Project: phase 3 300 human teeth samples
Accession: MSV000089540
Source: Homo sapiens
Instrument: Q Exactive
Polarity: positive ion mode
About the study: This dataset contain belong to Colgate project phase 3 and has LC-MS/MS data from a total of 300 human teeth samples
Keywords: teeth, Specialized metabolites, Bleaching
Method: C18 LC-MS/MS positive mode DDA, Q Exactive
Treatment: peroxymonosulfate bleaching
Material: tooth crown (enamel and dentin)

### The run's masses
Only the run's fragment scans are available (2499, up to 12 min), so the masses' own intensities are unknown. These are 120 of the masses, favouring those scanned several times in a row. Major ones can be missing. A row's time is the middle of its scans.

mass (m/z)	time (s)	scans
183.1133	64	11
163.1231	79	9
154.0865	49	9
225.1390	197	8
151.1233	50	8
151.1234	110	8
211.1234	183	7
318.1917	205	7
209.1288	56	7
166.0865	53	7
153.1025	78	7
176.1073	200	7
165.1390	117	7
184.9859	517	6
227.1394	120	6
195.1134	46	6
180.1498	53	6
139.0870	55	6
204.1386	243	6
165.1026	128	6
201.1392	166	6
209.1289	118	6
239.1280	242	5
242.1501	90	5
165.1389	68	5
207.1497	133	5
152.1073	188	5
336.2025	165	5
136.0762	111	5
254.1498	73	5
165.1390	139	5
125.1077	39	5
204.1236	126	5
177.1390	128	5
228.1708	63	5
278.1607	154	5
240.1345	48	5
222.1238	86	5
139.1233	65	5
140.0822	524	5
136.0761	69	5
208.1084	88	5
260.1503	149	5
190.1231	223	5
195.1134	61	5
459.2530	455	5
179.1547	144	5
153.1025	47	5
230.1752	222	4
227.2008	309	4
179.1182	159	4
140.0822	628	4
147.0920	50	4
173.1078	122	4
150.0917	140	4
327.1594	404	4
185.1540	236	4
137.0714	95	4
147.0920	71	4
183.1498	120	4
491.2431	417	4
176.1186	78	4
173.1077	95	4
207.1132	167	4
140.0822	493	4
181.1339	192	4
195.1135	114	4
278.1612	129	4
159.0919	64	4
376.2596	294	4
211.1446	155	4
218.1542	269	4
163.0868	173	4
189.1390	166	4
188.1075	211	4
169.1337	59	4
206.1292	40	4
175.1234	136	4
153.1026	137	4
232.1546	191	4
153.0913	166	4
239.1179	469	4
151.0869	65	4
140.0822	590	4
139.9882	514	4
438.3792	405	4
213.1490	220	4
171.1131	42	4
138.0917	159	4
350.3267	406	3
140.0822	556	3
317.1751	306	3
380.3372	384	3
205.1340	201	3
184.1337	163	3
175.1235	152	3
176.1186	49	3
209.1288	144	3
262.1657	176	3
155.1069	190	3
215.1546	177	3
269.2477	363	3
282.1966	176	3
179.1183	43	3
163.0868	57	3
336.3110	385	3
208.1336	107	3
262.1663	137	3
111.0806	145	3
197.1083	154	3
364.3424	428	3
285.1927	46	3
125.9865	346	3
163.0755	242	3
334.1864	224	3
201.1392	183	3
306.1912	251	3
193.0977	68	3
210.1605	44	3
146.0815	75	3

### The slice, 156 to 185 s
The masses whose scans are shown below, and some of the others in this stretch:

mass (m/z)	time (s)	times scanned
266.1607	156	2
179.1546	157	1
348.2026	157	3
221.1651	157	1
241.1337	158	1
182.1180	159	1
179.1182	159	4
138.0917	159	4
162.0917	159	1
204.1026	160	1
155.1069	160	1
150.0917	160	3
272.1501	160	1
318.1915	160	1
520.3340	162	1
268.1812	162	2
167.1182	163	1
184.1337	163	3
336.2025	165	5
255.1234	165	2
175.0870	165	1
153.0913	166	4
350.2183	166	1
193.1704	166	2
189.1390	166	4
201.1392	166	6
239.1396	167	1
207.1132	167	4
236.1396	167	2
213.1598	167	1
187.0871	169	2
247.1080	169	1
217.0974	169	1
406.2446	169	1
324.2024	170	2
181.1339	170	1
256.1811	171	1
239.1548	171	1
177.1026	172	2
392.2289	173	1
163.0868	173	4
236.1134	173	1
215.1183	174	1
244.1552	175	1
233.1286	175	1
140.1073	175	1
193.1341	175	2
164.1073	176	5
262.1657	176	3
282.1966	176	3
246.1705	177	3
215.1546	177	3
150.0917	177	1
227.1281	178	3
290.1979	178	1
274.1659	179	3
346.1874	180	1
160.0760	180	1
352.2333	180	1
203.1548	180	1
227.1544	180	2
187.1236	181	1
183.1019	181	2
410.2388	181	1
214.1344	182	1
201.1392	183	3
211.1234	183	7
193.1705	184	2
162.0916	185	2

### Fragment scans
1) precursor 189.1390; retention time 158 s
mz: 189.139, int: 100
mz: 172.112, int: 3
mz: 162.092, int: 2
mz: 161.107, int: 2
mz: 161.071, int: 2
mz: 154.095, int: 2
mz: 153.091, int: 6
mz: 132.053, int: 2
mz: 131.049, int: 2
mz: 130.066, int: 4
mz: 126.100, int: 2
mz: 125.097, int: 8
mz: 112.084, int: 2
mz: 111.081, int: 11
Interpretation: Best ion formula, uncertain: C12H17N2+. A better scan would help confirm this.

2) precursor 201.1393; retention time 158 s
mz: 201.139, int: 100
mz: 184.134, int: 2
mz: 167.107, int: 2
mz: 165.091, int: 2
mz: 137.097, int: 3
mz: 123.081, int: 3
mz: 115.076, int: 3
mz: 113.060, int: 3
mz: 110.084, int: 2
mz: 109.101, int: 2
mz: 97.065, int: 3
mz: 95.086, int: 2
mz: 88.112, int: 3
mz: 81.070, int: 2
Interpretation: Best ion formula, uncertain: C13H17N2+. A better scan would help confirm this.

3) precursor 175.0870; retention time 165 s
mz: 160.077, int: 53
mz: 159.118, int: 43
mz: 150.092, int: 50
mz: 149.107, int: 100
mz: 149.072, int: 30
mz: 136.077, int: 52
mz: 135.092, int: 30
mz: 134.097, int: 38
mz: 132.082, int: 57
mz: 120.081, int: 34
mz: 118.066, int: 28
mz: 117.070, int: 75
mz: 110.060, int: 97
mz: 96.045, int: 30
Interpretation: Best ion formula, uncertain: C10H11N2O+. Estimated probability 0.52.
Peak formulas, by exact mass:
- 96.045 = C5H6NO+ (loss of C5H5N)
- 110.060 = C6H8NO+ (loss of C4H3N)
- 117.070 = C9H9+ (loss of CH2N2O)
- 118.066 = C8H8N+ (loss of C2H3NO)
- 120.081 = C8H10N+ (loss of C2HNO)
- 132.082 = C9H10N+ (loss of HNCO)
- 136.077 = C8H10NO+ (loss of C2HN)
- 149.072 = C8H9N2O+ (loss of C2H2)

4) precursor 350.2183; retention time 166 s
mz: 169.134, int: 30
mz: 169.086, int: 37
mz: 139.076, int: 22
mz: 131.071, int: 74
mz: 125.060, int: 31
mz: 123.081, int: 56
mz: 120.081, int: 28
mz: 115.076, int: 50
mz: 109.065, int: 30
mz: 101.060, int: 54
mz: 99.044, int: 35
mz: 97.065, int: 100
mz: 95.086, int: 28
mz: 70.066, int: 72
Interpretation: Ion formula C16H32NO7+; adduct and structure open. Estimated probability 1.00.
Peak formulas, by exact mass:
- 95.086 = C7H11+
- 97.065 = C6H9O+
- 99.044 = C5H7O2+
- 101.060 = C5H9O2+
- 109.065 = C7H9O+
- 115.076 = C6H11O2+
- 123.081 = C8H11O+
- 125.060 = C7H9O2+
- 131.071 = C6H11O3+
- 139.076 = C8H11O2+
- 169.086 = C9H13O3+

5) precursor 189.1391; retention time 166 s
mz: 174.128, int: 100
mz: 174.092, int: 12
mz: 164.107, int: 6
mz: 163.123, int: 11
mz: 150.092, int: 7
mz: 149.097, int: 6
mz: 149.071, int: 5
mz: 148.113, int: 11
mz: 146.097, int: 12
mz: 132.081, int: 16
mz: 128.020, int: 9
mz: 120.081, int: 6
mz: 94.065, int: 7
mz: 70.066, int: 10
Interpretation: Best ion formula, uncertain: C12H17N2+.

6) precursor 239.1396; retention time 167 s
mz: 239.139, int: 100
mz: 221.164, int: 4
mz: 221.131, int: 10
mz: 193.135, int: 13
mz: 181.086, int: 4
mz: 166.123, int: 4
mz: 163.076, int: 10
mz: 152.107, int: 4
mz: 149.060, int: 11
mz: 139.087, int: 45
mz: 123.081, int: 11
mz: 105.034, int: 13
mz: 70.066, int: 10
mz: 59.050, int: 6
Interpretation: C12H19N2O3+; most likely C12H18N2O3 as [M+H]+. No structure assigned. Estimated probability 0.82.
Peak formulas, by exact mass:
- 59.050 = C3H7O+
- 70.066 = C4H8N+
- 105.034 = C7H5O+
- 123.081 = C8H11O+
- 139.087 = C7H11N2O+
- 149.060 = C9H9O2+ (loss of C3H10N2O)
- 152.107 = C9H14NO+ (loss of C3H5NO2)
- 163.076 = C10H11O2+ (loss of C2H8N2O)
- 166.123 = C10H16NO+ (loss of C2H3NO2)
- 181.086 = C10H13O3+ (loss of C2H6N2)
- 193.135 = C11H17N2O+ (loss of CH2O2)
- 239.139 = C12H19N2O3+ (precursor)

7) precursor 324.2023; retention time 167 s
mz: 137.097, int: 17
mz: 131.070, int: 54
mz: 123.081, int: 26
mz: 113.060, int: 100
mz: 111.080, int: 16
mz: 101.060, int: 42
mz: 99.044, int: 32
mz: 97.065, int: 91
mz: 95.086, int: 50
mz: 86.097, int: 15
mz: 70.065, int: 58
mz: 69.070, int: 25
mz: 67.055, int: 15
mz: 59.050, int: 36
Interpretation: Ion formula C14H30NO7+; adduct and structure open. Estimated probability 0.98.
Peak formulas, by exact mass:
- 59.050 = C3H7O+
- 67.055 = C5H7+
- 69.070 = C5H9+
- 95.086 = C7H11+
- 97.065 = C6H9O+
- 99.044 = C5H7O2+
- 101.060 = C5H9O2+
- 111.080 = C7H11O+
- 113.060 = C6H9O2+
- 123.081 = C8H11O+
- 131.070 = C6H11O3+
- 137.097 = C9H13O+

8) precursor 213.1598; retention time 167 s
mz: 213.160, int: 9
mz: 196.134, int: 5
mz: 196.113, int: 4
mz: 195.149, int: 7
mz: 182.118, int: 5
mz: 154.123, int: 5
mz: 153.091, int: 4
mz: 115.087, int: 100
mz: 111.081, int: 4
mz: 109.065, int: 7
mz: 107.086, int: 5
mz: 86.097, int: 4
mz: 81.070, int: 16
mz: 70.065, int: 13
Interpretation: Ion formula C11H21N2O2+; adduct and structure open. Estimated probability 1.00.
Peak formulas, by exact mass:
- 70.065 = C4H8N+
- 81.070 = C6H9+
- 107.086 = C8H11+
- 109.065 = C7H9O+
- 115.087 = C5H11N2O+ (loss of C6H10O)
- 153.091 = C9H13O2+ (loss of C2H8N2)
- 154.123 = C9H16NO+ (loss of C2H5NO)
- 182.118 = C10H16NO2+ (loss of CH5N)
- 195.149 = C11H19N2O+ (loss of H2O)
- 196.134 = C11H18NO2+ (loss of NH3)
- 213.160 = C11H21N2O2+ (precursor)

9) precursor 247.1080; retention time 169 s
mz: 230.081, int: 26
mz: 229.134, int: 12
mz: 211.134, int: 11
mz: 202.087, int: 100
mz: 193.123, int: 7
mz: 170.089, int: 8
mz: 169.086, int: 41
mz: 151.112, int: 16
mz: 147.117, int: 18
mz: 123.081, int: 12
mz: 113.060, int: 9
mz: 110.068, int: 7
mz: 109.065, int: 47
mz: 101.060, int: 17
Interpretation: Ion formula C13H15N2O3+; adduct and structure open. Estimated probability 1.00.
Peak formulas, by exact mass:
- 101.060 = C5H9O2+
- 109.065 = C7H9O+
- 113.060 = C6H9O2+
- 123.081 = C8H11O+
- 147.117 = C11H15+ (loss of C2N2O3)
- 151.112 = C10H15O+ (loss of C3N2O2)
- 169.086 = C9H13O3+ (loss of C4H2N2)
- 202.087 = C12H12NO2+ (loss of CH3NO)
- 230.081 = C13H12NO3+ (loss of NH3)

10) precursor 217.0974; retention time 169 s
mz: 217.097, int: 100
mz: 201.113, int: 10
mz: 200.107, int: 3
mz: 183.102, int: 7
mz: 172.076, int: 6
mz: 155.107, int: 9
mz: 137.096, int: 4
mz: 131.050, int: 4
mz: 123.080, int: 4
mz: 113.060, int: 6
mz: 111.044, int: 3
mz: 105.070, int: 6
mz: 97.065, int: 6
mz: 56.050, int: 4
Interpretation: C12H13N2O2+; most likely C12H12N2O2 as [M+H]+. No structure assigned. Estimated probability 0.88.
Peak formulas, by exact mass:
- 56.050 = C3H6N+
- 97.065 = C6H9O+
- 105.070 = C8H9+
- 111.044 = C6H7O2+
- 113.060 = C6H9O2+
- 123.080 = C8H11O+ (loss of C4H2N2O)
- 131.050 = C9H7O+ (loss of C3H6N2O)
- 172.076 = C11H10NO+ (loss of CH3NO)
- 217.097 = C12H13N2O2+ (precursor)

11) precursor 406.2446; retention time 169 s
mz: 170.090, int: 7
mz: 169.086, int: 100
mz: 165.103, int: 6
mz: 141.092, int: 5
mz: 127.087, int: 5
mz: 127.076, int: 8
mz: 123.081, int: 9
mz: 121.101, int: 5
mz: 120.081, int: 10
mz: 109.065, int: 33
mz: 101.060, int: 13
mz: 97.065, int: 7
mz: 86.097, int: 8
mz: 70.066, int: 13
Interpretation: C19H36NO8+; most likely C19H32O8 as [M+NH4]+. No structure assigned. Estimated probability 0.94.
Peak formulas, by exact mass:
- 97.065 = C6H9O+
- 101.060 = C5H9O2+
- 109.065 = C7H9O+
- 121.101 = C9H13+
- 123.081 = C8H11O+
- 127.076 = C7H11O2+
- 141.092 = C8H13O2+
- 169.086 = C9H13O3+

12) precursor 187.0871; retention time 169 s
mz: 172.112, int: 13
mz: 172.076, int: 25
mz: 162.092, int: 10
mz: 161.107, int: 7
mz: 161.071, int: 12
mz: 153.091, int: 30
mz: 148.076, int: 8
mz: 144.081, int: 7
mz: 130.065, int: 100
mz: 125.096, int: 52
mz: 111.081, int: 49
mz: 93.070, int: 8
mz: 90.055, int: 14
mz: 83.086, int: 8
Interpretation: Best ion formula, uncertain: C11H11N2O+. A better scan would help confirm this.

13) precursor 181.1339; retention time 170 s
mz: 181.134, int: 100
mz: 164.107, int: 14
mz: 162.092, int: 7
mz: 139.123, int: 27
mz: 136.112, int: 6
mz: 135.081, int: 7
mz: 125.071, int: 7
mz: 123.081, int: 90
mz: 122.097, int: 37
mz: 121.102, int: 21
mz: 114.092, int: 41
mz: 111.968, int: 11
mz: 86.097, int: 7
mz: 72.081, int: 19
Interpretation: Ion formula C10H17N2O+; adduct and structure open. Estimated probability 0.98.
Peak formulas, by exact mass:
- 72.081 = C4H10N+
- 86.097 = C5H12N+ (loss of C5H5NO)
- 114.092 = C6H12NO+ (loss of C4H5N)
- 121.102 = C9H13+ (loss of CH4N2O)
- 122.097 = C8H12N+ (loss of C2H5NO)
- 123.081 = C8H11O+ (loss of C2H6N2)
- 125.071 = C6H9N2O+ (loss of C4H8)
- 135.081 = C9H11O+ (loss of CH6N2)
- 136.112 = C9H14N+ (loss of CH3NO)
- 139.123 = C8H15N2+ (loss of C2H2O)
- 164.107 = C10H14NO+ (loss of NH3)
- 181.134 = C10H17N2O+ (precursor)

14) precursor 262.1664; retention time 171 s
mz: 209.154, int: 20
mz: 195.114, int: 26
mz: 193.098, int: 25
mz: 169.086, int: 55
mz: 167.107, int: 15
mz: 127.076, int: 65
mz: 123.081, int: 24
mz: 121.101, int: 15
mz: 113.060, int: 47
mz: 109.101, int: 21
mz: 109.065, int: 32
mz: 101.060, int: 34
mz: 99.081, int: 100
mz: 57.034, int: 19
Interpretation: C12H24NO5+; most likely C12H20O5 as [M+NH4]+. No structure assigned. Estimated probability 0.92.
Peak formulas, by exact mass:
- 57.034 = C3H5O+
- 99.081 = C6H11O+
- 101.060 = C5H9O2+
- 109.065 = C7H9O+
- 109.101 = C8H13+
- 113.060 = C6H9O2+
- 121.101 = C9H13+
- 123.081 = C8H11O+
- 127.076 = C7H11O2+
- 167.107 = C10H15O2+
- 169.086 = C9H13O3+

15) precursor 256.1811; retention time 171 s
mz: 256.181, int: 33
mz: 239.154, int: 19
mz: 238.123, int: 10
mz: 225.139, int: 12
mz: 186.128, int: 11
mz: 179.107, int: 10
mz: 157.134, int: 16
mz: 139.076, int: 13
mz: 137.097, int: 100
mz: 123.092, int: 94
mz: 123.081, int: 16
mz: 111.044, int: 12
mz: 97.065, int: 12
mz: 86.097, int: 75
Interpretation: Best ion formula, uncertain: C16H22N3+. This ion alone may not settle the call. Estimated probability 0.87.
Peak formulas, by exact mass:
- 86.097 = C5H12N+
- 123.092 = C7H11N2+
- 186.128 = C13H16N+ (loss of C3H6N2)
- 225.139 = C15H17N2+ (loss of CH5N)
- 239.154 = C16H19N2+ (loss of NH3)
- 256.181 = C16H22N3+ (precursor)

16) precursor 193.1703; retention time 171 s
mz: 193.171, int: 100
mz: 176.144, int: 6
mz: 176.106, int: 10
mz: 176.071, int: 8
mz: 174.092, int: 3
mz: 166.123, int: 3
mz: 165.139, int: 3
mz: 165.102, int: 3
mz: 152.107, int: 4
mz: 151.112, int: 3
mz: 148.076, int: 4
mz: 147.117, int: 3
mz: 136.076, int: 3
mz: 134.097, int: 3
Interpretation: Ion formula C12H21N2+; adduct and structure open. A better scan would help confirm this.

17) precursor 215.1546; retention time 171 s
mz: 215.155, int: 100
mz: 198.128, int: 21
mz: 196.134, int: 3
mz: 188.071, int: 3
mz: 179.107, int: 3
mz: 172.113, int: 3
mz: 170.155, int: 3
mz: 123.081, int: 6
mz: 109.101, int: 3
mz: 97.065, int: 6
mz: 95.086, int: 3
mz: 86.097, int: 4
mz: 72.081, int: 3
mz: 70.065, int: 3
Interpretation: Best ion formula, uncertain: C14H19N2+. Estimated probability 0.89.
Peak formulas, by exact mass:
- 70.065 = C4H8N+
- 72.081 = C4H10N+
- 86.097 = C5H12N+
- 95.086 = C7H11+
- 109.101 = C8H13+
- 172.113 = C12H14N+ (loss of C2H5N)
- 198.128 = C14H16N+ (loss of NH3)
- 215.155 = C14H19N2+ (precursor)

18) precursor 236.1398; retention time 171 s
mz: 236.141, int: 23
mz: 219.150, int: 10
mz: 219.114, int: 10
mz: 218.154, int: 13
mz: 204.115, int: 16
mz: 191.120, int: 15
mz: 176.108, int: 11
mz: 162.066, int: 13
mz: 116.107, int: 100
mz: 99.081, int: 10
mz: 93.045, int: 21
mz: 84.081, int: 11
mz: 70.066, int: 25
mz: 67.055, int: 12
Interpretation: C12H18N3O2+; most likely C12H17N3O2 as [M+H]+. No structure assigned. A better scan would help confirm this. Estimated probability 0.73.
Peak formulas, by exact mass:
- 67.055 = C5H7+
- 70.066 = C4H8N+
- 84.081 = C5H10N+
- 93.045 = C5H5N2+
- 99.081 = C6H11O+
- 116.107 = C6H14NO+
- 162.066 = C8H8N3O+ (loss of C4H10O)
- 176.108 = C11H14NO+ (loss of CH4N2O)
- 219.114 = C12H15N2O2+ (loss of NH3)
- 236.141 = C12H18N3O2+ (precursor)

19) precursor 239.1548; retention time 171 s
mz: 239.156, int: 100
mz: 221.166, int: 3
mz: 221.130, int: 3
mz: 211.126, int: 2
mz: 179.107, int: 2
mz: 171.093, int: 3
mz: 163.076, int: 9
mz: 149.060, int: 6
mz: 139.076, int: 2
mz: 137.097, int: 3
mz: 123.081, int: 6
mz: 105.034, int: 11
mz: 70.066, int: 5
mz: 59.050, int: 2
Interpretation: Best ion formula, uncertain: C16H19N2+. This ion alone may not settle the call.

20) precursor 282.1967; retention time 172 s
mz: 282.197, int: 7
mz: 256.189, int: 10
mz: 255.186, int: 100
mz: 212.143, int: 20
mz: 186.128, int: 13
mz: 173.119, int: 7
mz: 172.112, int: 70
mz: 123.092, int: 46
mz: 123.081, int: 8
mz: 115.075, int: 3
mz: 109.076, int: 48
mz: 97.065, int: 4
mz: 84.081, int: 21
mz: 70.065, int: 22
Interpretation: Ion formula C18H24N3+; adduct and structure open. Estimated probability 0.96.
Peak formulas, by exact mass:
- 70.065 = C4H8N+
- 84.081 = C5H10N+
- 109.076 = C6H9N2+
- 123.092 = C7H11N2+
- 172.112 = C12H14N+
- 186.128 = C13H16N+ (loss of C5H8N2)
- 212.143 = C15H18N+ (loss of C3H6N2)
- 255.186 = C17H23N2+ (loss of HCN)
- 282.197 = C18H24N3+ (precursor)

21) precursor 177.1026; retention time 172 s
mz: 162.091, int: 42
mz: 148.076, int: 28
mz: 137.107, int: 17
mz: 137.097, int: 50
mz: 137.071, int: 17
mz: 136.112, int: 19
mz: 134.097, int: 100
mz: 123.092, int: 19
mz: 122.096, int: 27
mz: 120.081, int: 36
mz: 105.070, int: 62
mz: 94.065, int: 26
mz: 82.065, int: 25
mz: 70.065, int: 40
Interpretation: Best ion formula, uncertain: C10H13N2O+. Estimated probability 0.67.
Peak formulas, by exact mass:
- 70.065 = C4H8N+
- 82.065 = C5H8N+ (loss of C5H5NO)
- 94.065 = C6H8N+ (loss of C4H5NO)
- 105.070 = C8H9+ (loss of C2H4N2O)
- 120.081 = C8H10N+ (loss of C2H3NO)
- 122.096 = C8H12N+ (loss of C2HNO)
- 123.092 = C7H11N2+ (loss of C3H2O)
- 134.097 = C9H12N+ (loss of HNCO)
- 137.071 = C7H9N2O+ (loss of C3H4)
- 137.097 = C9H13O+ (loss of CN2)
- 148.076 = C9H10NO+ (loss of CH3N)
Ranked candidates for C10H14N2O2 [M+H-H2O]+:
- O=C1C2CCCN2C(=O)C2CCCN12, p=0.14
- none of these, p=0.86

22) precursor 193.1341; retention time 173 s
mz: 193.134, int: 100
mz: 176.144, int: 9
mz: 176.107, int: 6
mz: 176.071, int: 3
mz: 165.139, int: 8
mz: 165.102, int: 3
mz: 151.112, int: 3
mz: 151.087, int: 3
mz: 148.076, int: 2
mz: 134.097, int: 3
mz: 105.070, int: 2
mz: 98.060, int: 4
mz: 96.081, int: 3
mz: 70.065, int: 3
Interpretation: Best ion formula, uncertain: C11H17N2O+. Estimated probability 0.52.
Peak formulas, by exact mass:
- 70.065 = C4H8N+
- 96.081 = C6H10N+ (loss of C5H7NO)
- 98.060 = C5H8NO+ (loss of C6H9N)
- 105.070 = C8H9+ (loss of C3H8N2O)
- 134.097 = C9H12N+ (loss of C2H5NO)
- 148.076 = C9H10NO+ (loss of C2H7N)
- 151.087 = C8H11N2O+ (loss of C3H6)
- 151.112 = C10H15O+ (loss of CH2N2)
- 165.102 = C9H13N2O+ (loss of C2H4)
- 165.139 = C10H17N2+ (loss of CO)
- 176.107 = C11H14NO+ (loss of NH3)
- 193.134 = C11H17N2O+ (precursor)

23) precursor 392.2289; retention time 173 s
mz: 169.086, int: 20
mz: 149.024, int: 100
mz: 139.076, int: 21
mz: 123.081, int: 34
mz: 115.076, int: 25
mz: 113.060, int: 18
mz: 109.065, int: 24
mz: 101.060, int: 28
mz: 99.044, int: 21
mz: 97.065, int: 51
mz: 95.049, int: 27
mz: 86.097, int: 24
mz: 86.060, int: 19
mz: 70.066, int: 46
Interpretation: Ion formula C18H34NO8+; adduct and structure open. A better scan would help confirm this. Estimated probability 0.94.
Peak formulas, by exact mass:
- 95.049 = C6H7O+
- 97.065 = C6H9O+
- 99.044 = C5H7O2+
- 101.060 = C5H9O2+
- 109.065 = C7H9O+
- 113.060 = C6H9O2+
- 115.076 = C6H11O2+
- 123.081 = C8H11O+
- 139.076 = C8H11O2+
- 149.024 = C8H5O3+
- 169.086 = C9H13O3+

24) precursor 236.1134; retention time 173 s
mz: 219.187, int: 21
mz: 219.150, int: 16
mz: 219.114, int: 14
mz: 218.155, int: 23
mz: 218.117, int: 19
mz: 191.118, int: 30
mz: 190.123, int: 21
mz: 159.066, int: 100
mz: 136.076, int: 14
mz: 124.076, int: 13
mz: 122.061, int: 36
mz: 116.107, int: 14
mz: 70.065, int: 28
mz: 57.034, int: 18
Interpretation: Formula candidates: C9H18NO6+ 0.40. Low-mass fragments fit 159.066 C7H11O4+, 116.107 C6H14NO+, 70.065 C4H8N+, 57.034 C3H5O+.

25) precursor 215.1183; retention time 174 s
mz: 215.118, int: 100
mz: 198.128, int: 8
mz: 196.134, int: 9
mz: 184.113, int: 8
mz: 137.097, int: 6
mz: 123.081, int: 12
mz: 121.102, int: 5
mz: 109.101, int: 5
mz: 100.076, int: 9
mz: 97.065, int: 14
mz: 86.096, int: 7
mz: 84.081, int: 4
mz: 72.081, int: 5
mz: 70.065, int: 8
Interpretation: Best ion formula, uncertain: C13H15N2O+. Estimated probability 0.81.
Peak formulas, by exact mass:
- 70.065 = C4H8N+
- 72.081 = C4H10N+
- 84.081 = C5H10N+
- 97.065 = C6H9O+
- 100.076 = C5H10NO+
- 121.102 = C9H13+ (loss of C4H2N2O)
- 123.081 = C8H11O+ (loss of C5H4N2)
- 137.097 = C9H13O+ (loss of C4H2N2)
- 215.118 = C13H15N2O+ (precursor)

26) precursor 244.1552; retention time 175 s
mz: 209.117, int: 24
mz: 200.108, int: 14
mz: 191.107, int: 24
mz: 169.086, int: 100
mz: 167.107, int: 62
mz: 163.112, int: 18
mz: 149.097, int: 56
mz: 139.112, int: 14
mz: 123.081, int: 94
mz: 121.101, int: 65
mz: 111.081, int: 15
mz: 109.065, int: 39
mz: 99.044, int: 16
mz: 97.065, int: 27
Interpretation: Formula candidates: C12H22NO4+ 0.82. If C12H22NO4+: assigned product ions: 209.117 C12H17O3+, 191.107 C12H15O2+, 169.086 C9H13O3+, 167.107 C10H15O2+, 163.112 C11H15O+, 149.097 C10H13O+, 139.112 C9H15O+, 123.081 C8H11O+, 121.101 C9H13+, 111.081 C7H11O+, 109.065 C7H9O+, 99.044 C5H7O2+, 97.065 C6H9O+. Losses from the precursor: H2O + NH3 to 209.117.

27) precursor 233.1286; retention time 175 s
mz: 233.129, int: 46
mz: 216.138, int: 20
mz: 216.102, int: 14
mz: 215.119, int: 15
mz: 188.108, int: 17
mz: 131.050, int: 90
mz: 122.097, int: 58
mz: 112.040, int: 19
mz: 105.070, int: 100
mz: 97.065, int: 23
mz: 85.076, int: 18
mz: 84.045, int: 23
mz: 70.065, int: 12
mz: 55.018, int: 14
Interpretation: C13H17N2O2+; most likely C13H16N2O2 as [M+H]+. No structure assigned. Estimated probability 0.86.
Peak formulas, by exact mass:
- 55.018 = C3H3O+
- 70.065 = C4H8N+
- 84.045 = C4H6NO+
- 85.076 = C4H9N2+
- 97.065 = C6H9O+
- 105.070 = C8H9+
- 112.040 = C5H6NO2+
- 122.097 = C8H12N+
- 131.050 = C9H7O+
- 188.108 = C12H14NO+ (loss of CH3NO)
- 215.119 = C13H15N2O+ (loss of H2O)
- 216.102 = C13H14NO2+ (loss of NH3)
- 233.129 = C13H17N2O2+ (precursor)

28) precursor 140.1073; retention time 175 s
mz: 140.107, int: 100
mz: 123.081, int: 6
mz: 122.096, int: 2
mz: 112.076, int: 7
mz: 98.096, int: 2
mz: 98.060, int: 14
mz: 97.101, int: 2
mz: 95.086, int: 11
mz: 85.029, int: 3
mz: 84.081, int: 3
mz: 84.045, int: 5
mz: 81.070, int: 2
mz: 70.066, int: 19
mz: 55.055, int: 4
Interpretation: Ion formula C8H14NO+; adduct and structure open. Estimated probability 1.00.
Peak formulas, by exact mass:
- 55.055 = C4H7+ (loss of C4H7NO)
- 70.066 = C4H8N+ (loss of C4H6O)
- 81.070 = C6H9+ (loss of C2H5NO)
- 84.045 = C4H6NO+ (loss of C4H8)
- 84.081 = C5H10N+ (loss of C3H4O)
- 95.086 = C7H11+ (loss of CH3NO)
- 97.101 = C7H13+ (loss of HNCO)
- 98.060 = C5H8NO+ (loss of C3H6)
- 98.096 = C6H12N+ (loss of C2H2O)
- 112.076 = C6H10NO+ (loss of C2H4)
- 122.096 = C8H12N+ (loss of H2O)
- 123.081 = C8H11O+ (loss of NH3)
- 140.107 = C8H14NO+ (precursor)

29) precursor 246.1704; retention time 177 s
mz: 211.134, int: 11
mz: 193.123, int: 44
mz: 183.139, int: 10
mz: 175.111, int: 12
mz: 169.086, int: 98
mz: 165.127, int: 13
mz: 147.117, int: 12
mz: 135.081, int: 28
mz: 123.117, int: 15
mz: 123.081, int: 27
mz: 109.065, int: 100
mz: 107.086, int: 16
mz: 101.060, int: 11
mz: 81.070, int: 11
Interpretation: C12H24NO4+; most likely C12H20O4 as [M+NH4]+. No structure assigned. Estimated probability 0.97.
Peak formulas, by exact mass:
- 81.070 = C6H9+
- 101.060 = C5H9O2+
- 107.086 = C8H11+
- 109.065 = C7H9O+
- 123.081 = C8H11O+
- 123.117 = C9H15+
- 135.081 = C9H11O+
- 147.117 = C11H15+
- 165.127 = C11H17O+
- 169.086 = C9H13O3+
- 175.111 = C12H15O+
- 183.139 = C11H19O2+ (loss of CH5NO2)
- 193.123 = C12H17O2+ (loss of 2 H2O + NH3)
- 211.134 = C12H19O3+ (loss of H2O + NH3)

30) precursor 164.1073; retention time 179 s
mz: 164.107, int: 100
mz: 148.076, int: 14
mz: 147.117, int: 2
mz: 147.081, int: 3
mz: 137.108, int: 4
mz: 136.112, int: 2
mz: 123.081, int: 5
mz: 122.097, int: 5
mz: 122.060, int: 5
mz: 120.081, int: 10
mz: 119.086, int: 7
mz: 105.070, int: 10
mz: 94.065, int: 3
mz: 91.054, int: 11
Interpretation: Ion formula C10H14NO+; adduct and structure open. Estimated probability 1.00.
Peak formulas, by exact mass:
- 91.054 = C7H7+ (loss of C3H7NO)
- 94.065 = C6H8N+ (loss of C4H6O)
- 105.070 = C8H9+ (loss of C2H5NO)
- 119.086 = C9H11+ (loss of CH3NO)
- 120.081 = C8H10N+ (loss of C2H4O)
- 122.060 = C7H8NO+ (loss of C3H6)
- 122.097 = C8H12N+ (loss of C2H2O)
- 123.081 = C8H11O+ (loss of C2H3N)
- 136.112 = C9H14N+ (loss of CO)
- 147.081 = C10H11O+ (loss of NH3)
- 148.076 = C9H10NO+ (loss of CH4)
- 164.107 = C10H14NO+ (precursor)

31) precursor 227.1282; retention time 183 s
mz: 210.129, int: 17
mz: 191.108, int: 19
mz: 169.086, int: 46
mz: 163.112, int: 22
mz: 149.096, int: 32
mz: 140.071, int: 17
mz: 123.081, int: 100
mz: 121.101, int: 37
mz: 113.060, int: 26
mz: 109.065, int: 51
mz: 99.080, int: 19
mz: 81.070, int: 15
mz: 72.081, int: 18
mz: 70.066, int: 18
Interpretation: This mass peaks at the same time as that of scan 14, and the two masses fit one molecule, C12H20O5, as [M+NH4]+ there and [M+H-H2O]+ here. So this ion is probably C12H19O4+.
Peak formulas, by exact mass:
- 81.070 = C6H9+
- 99.080 = C6H11O+
- 109.065 = C7H9O+
- 113.060 = C6H9O2+
- 121.101 = C9H13+
- 123.081 = C8H11O+
- 149.096 = C10H13O+ (loss of C2H6O3)
- 163.112 = C11H15O+ (loss of CH2O2 + H2O)
- 169.086 = C9H13O3+ (loss of C3H6O)
- 191.108 = C12H15O2+ (loss of 2 H2O)

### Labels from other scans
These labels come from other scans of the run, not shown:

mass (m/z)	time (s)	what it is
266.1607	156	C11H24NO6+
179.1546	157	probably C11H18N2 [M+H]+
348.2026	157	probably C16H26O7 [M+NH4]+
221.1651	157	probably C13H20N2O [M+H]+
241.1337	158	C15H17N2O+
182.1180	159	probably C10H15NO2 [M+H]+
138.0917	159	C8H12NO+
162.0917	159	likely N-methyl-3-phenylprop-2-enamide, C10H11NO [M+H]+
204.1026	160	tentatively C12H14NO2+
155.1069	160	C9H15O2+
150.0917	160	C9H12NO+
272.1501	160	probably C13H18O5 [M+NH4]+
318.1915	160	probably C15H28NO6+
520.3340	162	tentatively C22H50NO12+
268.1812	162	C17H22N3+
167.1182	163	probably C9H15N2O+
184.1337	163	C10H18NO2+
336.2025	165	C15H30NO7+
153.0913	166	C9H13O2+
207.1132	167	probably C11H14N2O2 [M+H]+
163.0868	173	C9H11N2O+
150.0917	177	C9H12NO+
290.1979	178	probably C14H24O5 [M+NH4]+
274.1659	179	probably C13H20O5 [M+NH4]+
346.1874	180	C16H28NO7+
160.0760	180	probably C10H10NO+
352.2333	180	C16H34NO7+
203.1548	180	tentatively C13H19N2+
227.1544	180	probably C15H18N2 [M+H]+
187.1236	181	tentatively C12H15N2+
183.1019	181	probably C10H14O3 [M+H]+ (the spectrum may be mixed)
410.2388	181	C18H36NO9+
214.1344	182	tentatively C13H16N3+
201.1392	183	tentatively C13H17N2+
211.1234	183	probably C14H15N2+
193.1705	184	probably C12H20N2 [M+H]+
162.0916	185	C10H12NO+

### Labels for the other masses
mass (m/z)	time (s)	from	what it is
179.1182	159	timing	probably [M+NH4]+ of the molecule that gives 162.0917 (likely N-methyl-3-phenylprop-2-enamide)
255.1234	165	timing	probably [M+H]+ of the molecule that gives 272.1501 (C13H18O5)
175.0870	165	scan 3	tentatively C10H11N2O+
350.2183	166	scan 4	C16H32NO7+
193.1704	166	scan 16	probably C12H21N2+
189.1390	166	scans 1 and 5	tentatively C12H17N2+
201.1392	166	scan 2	tentatively C13H17N2+
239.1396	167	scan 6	probably C12H18N2O3 [M+H]+
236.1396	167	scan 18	probably C12H17N3O2 [M+H]+
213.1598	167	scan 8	C11H21N2O2+
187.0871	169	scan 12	tentatively C11H11N2O+
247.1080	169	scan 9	C13H15N2O3+
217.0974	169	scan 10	probably C12H12N2O2 [M+H]+
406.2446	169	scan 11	probably C19H32O8 [M+NH4]+
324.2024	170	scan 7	C14H30NO7+
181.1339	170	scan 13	C10H17N2O+
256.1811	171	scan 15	tentatively C16H22N3+
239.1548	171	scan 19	tentatively C16H19N2+
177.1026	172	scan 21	tentatively C10H13N2O+
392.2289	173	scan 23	probably C18H34NO8+
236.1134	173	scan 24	unknown
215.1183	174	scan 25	tentatively C13H15N2O+
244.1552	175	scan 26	unknown
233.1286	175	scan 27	probably C13H16N2O2 [M+H]+
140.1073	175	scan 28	C8H14NO+
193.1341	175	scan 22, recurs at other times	tentatively C11H17N2O+ (perhaps background, or a peak's tail)
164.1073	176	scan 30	C10H14NO+
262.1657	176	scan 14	probably C12H20O5 [M+NH4]+
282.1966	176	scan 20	C18H24N3+
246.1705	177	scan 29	probably C12H20O4 [M+NH4]+
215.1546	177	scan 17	tentatively C14H19N2+
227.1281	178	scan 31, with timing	probably [M+H-H2O]+ of the molecule that gives 262.1657 (C12H20O5)

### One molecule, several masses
- At 159 s, 2 masses probably come from one molecule, likely N-methyl-3-phenylprop-2-enamide (C10H11NO): 162.0917 [M+H]+ and 179.1182 [M+NH4]+.
- At 160 s, 2 masses probably come from one molecule, C13H18O5: 272.1501 [M+NH4]+ and 255.1234 [M+H]+.
- At 176 s, 2 masses probably come from one molecule, C12H20O5: 262.1657 [M+NH4]+ and 227.1281 [M+H-H2O]+.